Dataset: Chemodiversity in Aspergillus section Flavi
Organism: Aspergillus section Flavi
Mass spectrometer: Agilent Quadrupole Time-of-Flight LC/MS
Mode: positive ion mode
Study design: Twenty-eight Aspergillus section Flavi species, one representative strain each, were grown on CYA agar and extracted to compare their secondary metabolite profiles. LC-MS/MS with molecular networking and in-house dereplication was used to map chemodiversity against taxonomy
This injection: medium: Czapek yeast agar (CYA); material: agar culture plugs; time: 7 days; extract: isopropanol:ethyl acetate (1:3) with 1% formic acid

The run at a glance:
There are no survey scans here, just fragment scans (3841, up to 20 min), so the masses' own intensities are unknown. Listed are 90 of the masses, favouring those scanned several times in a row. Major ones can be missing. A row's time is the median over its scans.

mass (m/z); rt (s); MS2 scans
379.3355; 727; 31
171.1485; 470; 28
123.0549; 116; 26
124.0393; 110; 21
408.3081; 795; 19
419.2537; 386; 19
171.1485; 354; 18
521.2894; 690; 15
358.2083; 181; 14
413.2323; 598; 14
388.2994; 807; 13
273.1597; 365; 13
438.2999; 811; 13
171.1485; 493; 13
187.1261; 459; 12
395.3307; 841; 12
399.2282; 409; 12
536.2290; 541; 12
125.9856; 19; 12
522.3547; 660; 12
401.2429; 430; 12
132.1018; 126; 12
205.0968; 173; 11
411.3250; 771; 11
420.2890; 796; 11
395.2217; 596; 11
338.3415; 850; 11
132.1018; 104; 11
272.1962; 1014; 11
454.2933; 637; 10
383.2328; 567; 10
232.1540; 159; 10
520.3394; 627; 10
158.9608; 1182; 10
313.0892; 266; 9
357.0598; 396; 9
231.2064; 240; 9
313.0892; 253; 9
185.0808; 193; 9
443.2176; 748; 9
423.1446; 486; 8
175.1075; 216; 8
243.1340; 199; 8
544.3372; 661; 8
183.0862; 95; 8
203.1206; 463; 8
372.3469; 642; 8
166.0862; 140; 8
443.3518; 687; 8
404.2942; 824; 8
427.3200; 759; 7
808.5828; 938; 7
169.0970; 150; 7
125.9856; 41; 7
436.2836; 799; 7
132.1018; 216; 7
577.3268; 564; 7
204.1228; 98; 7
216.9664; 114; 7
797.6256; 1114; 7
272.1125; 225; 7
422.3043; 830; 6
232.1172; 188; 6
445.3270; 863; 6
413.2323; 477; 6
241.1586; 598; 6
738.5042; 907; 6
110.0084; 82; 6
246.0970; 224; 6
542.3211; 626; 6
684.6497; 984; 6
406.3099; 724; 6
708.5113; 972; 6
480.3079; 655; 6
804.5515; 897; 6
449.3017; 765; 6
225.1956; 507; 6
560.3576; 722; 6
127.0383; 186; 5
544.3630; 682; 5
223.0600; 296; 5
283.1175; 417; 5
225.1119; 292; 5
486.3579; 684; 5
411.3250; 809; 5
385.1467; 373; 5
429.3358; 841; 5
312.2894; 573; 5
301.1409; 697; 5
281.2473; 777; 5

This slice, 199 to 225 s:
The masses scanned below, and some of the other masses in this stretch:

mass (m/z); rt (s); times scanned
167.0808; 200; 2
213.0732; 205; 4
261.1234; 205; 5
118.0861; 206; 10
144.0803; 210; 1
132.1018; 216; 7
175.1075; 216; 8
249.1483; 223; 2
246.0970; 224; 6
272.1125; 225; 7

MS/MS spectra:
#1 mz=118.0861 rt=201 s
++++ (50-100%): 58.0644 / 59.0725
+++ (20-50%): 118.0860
Composition C5H12NO2+; not identified further.
Assigned peaks: m/z 58.0644 C3H8N+ (C2H4O2 lost) | m/z 118.0860 C5H12NO2+ precursor

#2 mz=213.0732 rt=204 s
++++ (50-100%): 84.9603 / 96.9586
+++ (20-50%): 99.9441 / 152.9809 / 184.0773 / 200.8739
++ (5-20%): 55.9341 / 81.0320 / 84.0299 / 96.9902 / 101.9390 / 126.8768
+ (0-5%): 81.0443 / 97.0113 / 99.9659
Mass differences fit C5H7NO3 to 84.0299, C5H8O4 to 81.0320.

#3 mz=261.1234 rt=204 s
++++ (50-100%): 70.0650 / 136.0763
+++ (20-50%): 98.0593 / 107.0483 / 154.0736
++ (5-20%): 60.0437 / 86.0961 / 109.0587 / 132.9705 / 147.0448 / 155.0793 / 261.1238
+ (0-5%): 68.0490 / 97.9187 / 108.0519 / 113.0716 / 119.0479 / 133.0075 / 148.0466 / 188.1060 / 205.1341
[M+H]+ of cyclo(tyrosyl-prolyl) (C14H16N2O3); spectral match. O=C1NC(Cc2ccc(O)cc2)C(=O)N2CCCC12. Belongs to Organic acids and derivatives / Carboxylic acids and derivatives.
Assigned peaks: m/z 70.0650 C4H8N+ pyrrolinium (proline/pyrrolidine immonium) | m/z 98.0593 C5H8NO+ | m/z 107.0483 C7H7O+ hydroxybenzyl | m/z 113.0716 C5H9N2O+ | m/z 119.0479 C8H7O+ | m/z 136.0763 C8H10NO+ tyrosine immonium | m/z 154.0736 C7H10N2O2+• | m/z 188.1060 C12H14NO+ (C2H3NO2 lost) | m/z 261.1238 C14H17N2O3+ precursor

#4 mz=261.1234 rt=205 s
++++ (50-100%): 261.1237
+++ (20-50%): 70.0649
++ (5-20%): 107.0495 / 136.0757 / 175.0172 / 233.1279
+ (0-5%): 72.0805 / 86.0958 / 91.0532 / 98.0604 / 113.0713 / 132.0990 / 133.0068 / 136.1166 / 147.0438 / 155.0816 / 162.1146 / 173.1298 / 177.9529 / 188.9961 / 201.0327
[M+H]+ of C14H16N2O3. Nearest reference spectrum cyclo(tyrosyl-prolyl), O=C1NC(Cc2ccc(O)cc2)C(=O)N2CCCC12; the fit is partial, so an isomer is as likely. Class: Carboxylic acids and derivatives.
Assigned peaks: m/z 70.0649 C4H8N+ | m/z 98.0604 C5H8NO+ | m/z 107.0495 C7H7O+ | m/z 113.0713 C5H9N2O+ | m/z 136.0757 C8H10NO+ | m/z 147.0438 C9H7O2+ | m/z 155.0816 C7H11N2O2+ | m/z 233.1279 C13H17N2O2+ (CO lost) | m/z 261.1237 C14H17N2O3+ precursor

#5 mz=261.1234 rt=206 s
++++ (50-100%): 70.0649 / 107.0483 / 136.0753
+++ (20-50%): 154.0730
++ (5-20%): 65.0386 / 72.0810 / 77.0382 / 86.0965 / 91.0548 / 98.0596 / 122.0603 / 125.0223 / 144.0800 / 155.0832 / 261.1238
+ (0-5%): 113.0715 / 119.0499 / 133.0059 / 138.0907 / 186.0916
[M+H]+ of C14H16N2O3. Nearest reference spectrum cyclo(tyrosyl-prolyl), O=C1NC(Cc2ccc(O)cc2)C(=O)N2CCCC12; the fit is partial, so an isomer is as likely. Compound class: Carboxylic acids and derivatives.
Assigned peaks: m/z 70.0649 C4H8N+ | m/z 98.0596 C5H8NO+ | m/z 107.0483 C7H7O+ | m/z 113.0715 C5H9N2O+ | m/z 119.0499 C8H7O+ | m/z 136.0753 C8H10NO+ | m/z 154.0730 C7H10N2O2+• | m/z 261.1238 C14H17N2O3+ precursor

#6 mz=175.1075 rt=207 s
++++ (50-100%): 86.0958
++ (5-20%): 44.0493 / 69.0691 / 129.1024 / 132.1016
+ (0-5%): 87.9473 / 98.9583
[M+H]+ of C7H14N2O3; a weak lead is 2-(carbamoylamino)-3-methylpentanoic acid, CCC(C)C(NC(N)=O)C(=O)O or something close to it. Likely class: Carboxylic acids and derivatives.
Possible structures for C7H14N2O3 [M+H]+ (probability): 2-(carbamoylamino)-3-methylpentanoic acid, CCC(C)C(NC(N)=O)C(=O)O (0.40) | CC(C)CC(NC(N)=O)C(=O)O (0.04) | other (0.56)
Assigned peaks: m/z 44.0493 C2H6N+ | m/z 69.0691 C5H9+ | m/z 86.0958 C5H12N+ (C2H3NO3 lost) | m/z 129.1024 C6H13N2O+ (CH2O2 lost) | m/z 132.1016 C6H14NO2+ (HNCO lost)

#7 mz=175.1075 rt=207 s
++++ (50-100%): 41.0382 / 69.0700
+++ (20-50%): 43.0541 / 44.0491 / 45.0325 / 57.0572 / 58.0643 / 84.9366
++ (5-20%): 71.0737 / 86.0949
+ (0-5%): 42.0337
Ion C7H15N2O3+, likely [M+H]+ of C7H14N2O3; structure open. Likely class: Carboxylic acids and derivatives.
Possible structures for C7H14N2O3 [M+H]+ (probability): 2-(carbamoylamino)-3-methylpentanoic acid, CCC(C)C(NC(N)=O)C(=O)O (0.43) | carbamoyl (2S,3S)-2-amino-3-methylpentanoate, CCC(C)C(N)C(=O)OC(N)=O (0.05) | other (0.52)
Assigned peaks: m/z 41.0382 C3H5+ | m/z 42.0337 C2H4N+ | m/z 43.0541 C3H7+ | m/z 44.0491 C2H6N+ | m/z 45.0325 C2H5O+ | m/z 58.0643 C3H8N+ | m/z 69.0700 C5H9+

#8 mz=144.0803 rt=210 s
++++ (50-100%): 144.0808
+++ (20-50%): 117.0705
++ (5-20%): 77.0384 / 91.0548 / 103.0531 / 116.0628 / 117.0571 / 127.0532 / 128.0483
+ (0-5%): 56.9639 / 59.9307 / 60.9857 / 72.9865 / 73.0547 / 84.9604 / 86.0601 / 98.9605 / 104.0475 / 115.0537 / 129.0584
Composition C10H10N+; not identified further. This scan alone may not settle the call.
Assigned peaks: m/z 77.0384 C6H5+ (C4H5N lost) | m/z 91.0548 C7H7+ (C3H3N lost) | m/z 103.0531 C8H7+ (C2H3N lost) | m/z 115.0537 C9H7+ (CH3N lost) | m/z 116.0628 C9H8+• | m/z 117.0571 C8H7N+• | m/z 117.0705 C9H9+ (HCN lost) | m/z 127.0532 C10H7+ (NH3 lost) | m/z 128.0483 C9H6N+ (CH4 lost) | m/z 144.0808 C10H10N+ precursor

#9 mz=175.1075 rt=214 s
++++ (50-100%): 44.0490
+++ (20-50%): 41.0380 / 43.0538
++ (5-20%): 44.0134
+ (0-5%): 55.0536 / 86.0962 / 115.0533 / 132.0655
Ion C7H15N2O3+, likely [M+H]+ of C7H14N2O3; structure open. Likely class: Carboxylic acids and derivatives.
Possible structures for C7H14N2O3 [M+H]+ (probability): CC(C)CC(NC(N)=O)C(=O)O (0.12) | carbamoyl (2S)-2-amino-4-methylpentanoate, CC(C)CC(N)C(=O)OC(N)=O (0.06) | other (0.82)
Assigned peaks: m/z 41.0380 C3H5+ | m/z 43.0538 C3H7+ | m/z 44.0134 CH2NO+ | m/z 44.0490 C2H6N+ | m/z 86.0962 C5H12N+ (C2H3NO3 lost)

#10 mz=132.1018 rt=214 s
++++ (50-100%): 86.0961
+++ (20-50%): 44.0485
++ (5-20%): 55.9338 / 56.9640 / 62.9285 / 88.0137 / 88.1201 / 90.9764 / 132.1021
Ion C6H14NO2+, likely [M+H]+ of C6H13NO2; structure open. This scan alone may not settle the call.
Possible structures for C6H13NO2 [M+H]+ (probability): Leucine, CC(C)CC(N)C(=O)O (0.44) | other (0.56)
Assigned peaks: m/z 44.0485 C2H6N+ (C4H8O2 lost) | m/z 86.0961 C5H12N+ (CH2O2 lost) | m/z 132.1021 C6H14NO2+ precursor

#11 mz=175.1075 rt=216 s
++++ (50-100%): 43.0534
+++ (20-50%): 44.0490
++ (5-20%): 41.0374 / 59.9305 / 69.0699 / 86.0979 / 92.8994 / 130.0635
Ion C7H15N2O3+, likely [M+H]+ of C7H14N2O3; structure open. Likely class: Carboxylic acids and derivatives.
Possible structures for C7H14N2O3 [M+H]+ (probability): CC(C)CC(NC(N)=O)C(=O)O (0.12) | carbamoyl (2S)-2-amino-4-methylpentanoate, CC(C)CC(N)C(=O)OC(N)=O (0.06) | other (0.82)
Assigned peaks: m/z 43.0534 C3H7+ | m/z 44.0490 C2H6N+ | m/z 69.0699 C5H9+

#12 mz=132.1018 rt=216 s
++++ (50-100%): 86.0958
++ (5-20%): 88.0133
Ion C6H14NO2+, likely [M+H]+ of C6H13NO2; structure open. Likely class: Carboxylic acids and derivatives.
Assigned peaks: m/z 86.0958 C5H12N+ (CH2O2 lost)

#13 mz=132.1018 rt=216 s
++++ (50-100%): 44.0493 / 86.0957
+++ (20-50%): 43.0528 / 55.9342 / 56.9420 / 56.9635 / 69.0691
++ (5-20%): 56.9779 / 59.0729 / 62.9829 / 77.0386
Ion C6H14NO2+, likely [M+H]+ of C6H13NO2; structure open.
Possible structures for C6H13NO2 [M+H]+ (probability): Leucine, CC(C)CC(N)C(=O)O (0.29) | Isoleucine, CCC(C)C(N)C(=O)O (0.03) | other (0.68)
Assigned peaks: m/z 44.0493 C2H6N+ (C4H8O2 lost) | m/z 69.0691 C5H9+ (CH5NO2 lost) | m/z 86.0957 C5H12N+ (CH2O2 lost)

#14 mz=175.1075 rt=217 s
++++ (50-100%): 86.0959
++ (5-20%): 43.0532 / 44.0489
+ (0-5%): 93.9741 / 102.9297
Ion C7H15N2O3+, likely [M+H]+ of C7H14N2O3; structure open. Likely class: Carboxylic acids and derivatives.
Possible structures for C7H14N2O3 [M+H]+ (probability): CC(C)CC(NC(N)=O)C(=O)O (0.26) | CC(C)CC(N)C(=O)NC(=O)O (in silico) (0.05) | other (0.69)
Assigned peaks: m/z 43.0532 C3H7+ | m/z 44.0489 C2H6N+ | m/z 86.0959 C5H12N+ (C2H3NO3 lost)

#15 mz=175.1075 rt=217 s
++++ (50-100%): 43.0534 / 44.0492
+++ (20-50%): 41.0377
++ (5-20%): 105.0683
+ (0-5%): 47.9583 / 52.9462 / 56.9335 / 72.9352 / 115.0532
Ion C7H15N2O3+, likely [M+H]+ of C7H14N2O3; structure open.
Possible structures for C7H14N2O3 [M+H]+ (probability): CC(C)CC(NC(N)=O)C(=O)O (0.12) | carbamoyl (2S)-2-amino-4-methylpentanoate, CC(C)CC(N)C(=O)OC(N)=O (0.06) | other (0.82)
Assigned peaks: m/z 41.0377 C3H5+ | m/z 43.0534 C3H7+ | m/z 44.0492 C2H6N+

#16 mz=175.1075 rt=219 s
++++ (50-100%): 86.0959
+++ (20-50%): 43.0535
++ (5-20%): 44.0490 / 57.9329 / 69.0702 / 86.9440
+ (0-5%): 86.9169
Ion C7H15N2O3+, likely [M+H]+ of C7H14N2O3; structure open. Likely class: Carboxylic acids and derivatives.
Possible structures for C7H14N2O3 [M+H]+ (probability): CC(C)CC(NC(N)=O)C(=O)O (0.26) | CC(C)CC(N)C(=O)NC(=O)O (in silico) (0.05) | other (0.69)
Assigned peaks: m/z 43.0535 C3H7+ | m/z 44.0490 C2H6N+ | m/z 69.0702 C5H9+ | m/z 86.0959 C5H12N+ (C2H3NO3 lost)

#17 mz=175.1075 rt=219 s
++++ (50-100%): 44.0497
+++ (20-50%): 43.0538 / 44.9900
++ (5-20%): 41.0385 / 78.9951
Ion C7H15N2O3+, likely [M+H]+ of C7H14N2O3; structure open. Likely class: Carboxylic acids and derivatives.
Possible structures for C7H14N2O3 [M+H]+ (probability): CC(C)CC(NC(N)=O)C(=O)O (0.12) | carbamoyl (2S)-2-amino-4-methylpentanoate, CC(C)CC(N)C(=O)OC(N)=O (0.06) | other (0.82)
Assigned peaks: m/z 41.0385 C3H5+ | m/z 43.0538 C3H7+ | m/z 44.0497 C2H6N+

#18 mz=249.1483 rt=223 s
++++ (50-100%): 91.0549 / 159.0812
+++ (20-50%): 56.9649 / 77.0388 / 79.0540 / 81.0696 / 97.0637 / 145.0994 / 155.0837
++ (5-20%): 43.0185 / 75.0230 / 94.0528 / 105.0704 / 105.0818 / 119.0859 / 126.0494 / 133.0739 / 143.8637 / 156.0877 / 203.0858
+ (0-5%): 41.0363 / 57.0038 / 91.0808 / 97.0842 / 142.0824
Ion C15H21O3+, likely [M+H]+ of C15H20O3; structure open.
Possible structures for C15H20O3 [M+H]+ (probability): CC1=C2C(=CC(C)(C)C2O)C(=O)C(C)(O)C12CC2 (0.47) | other (0.53)
Assigned peaks: m/z 43.0185 C2H3O+ | m/z 77.0388 C6H5+ | m/z 79.0540 C6H7+ | m/z 81.0696 C6H9+ | m/z 91.0549 C7H7+ | m/z 97.0637 C6H9O+ | m/z 105.0704 C8H9+ | m/z 119.0859 C9H11+

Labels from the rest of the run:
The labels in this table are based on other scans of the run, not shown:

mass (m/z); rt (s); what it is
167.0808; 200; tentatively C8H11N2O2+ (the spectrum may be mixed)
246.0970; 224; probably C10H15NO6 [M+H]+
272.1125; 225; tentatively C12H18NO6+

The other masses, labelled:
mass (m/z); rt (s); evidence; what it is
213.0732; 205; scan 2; unknown
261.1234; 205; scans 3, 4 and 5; putatively cyclo(tyrosyl-prolyl), C14H16N2O3 [M+H]+
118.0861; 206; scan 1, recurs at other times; C5H12NO2+ (perhaps background, or a peak's tail)
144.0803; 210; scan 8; probably C10H10N+
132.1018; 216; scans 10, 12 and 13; probably C6H13NO2 [M+H]+
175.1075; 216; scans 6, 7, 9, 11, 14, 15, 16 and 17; tentatively 2-(carbamoylamino)-3-methylpentanoic acid or an isomer, C7H14N2O3 [M+H]+
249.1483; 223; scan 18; probably C15H20O3 [M+H]+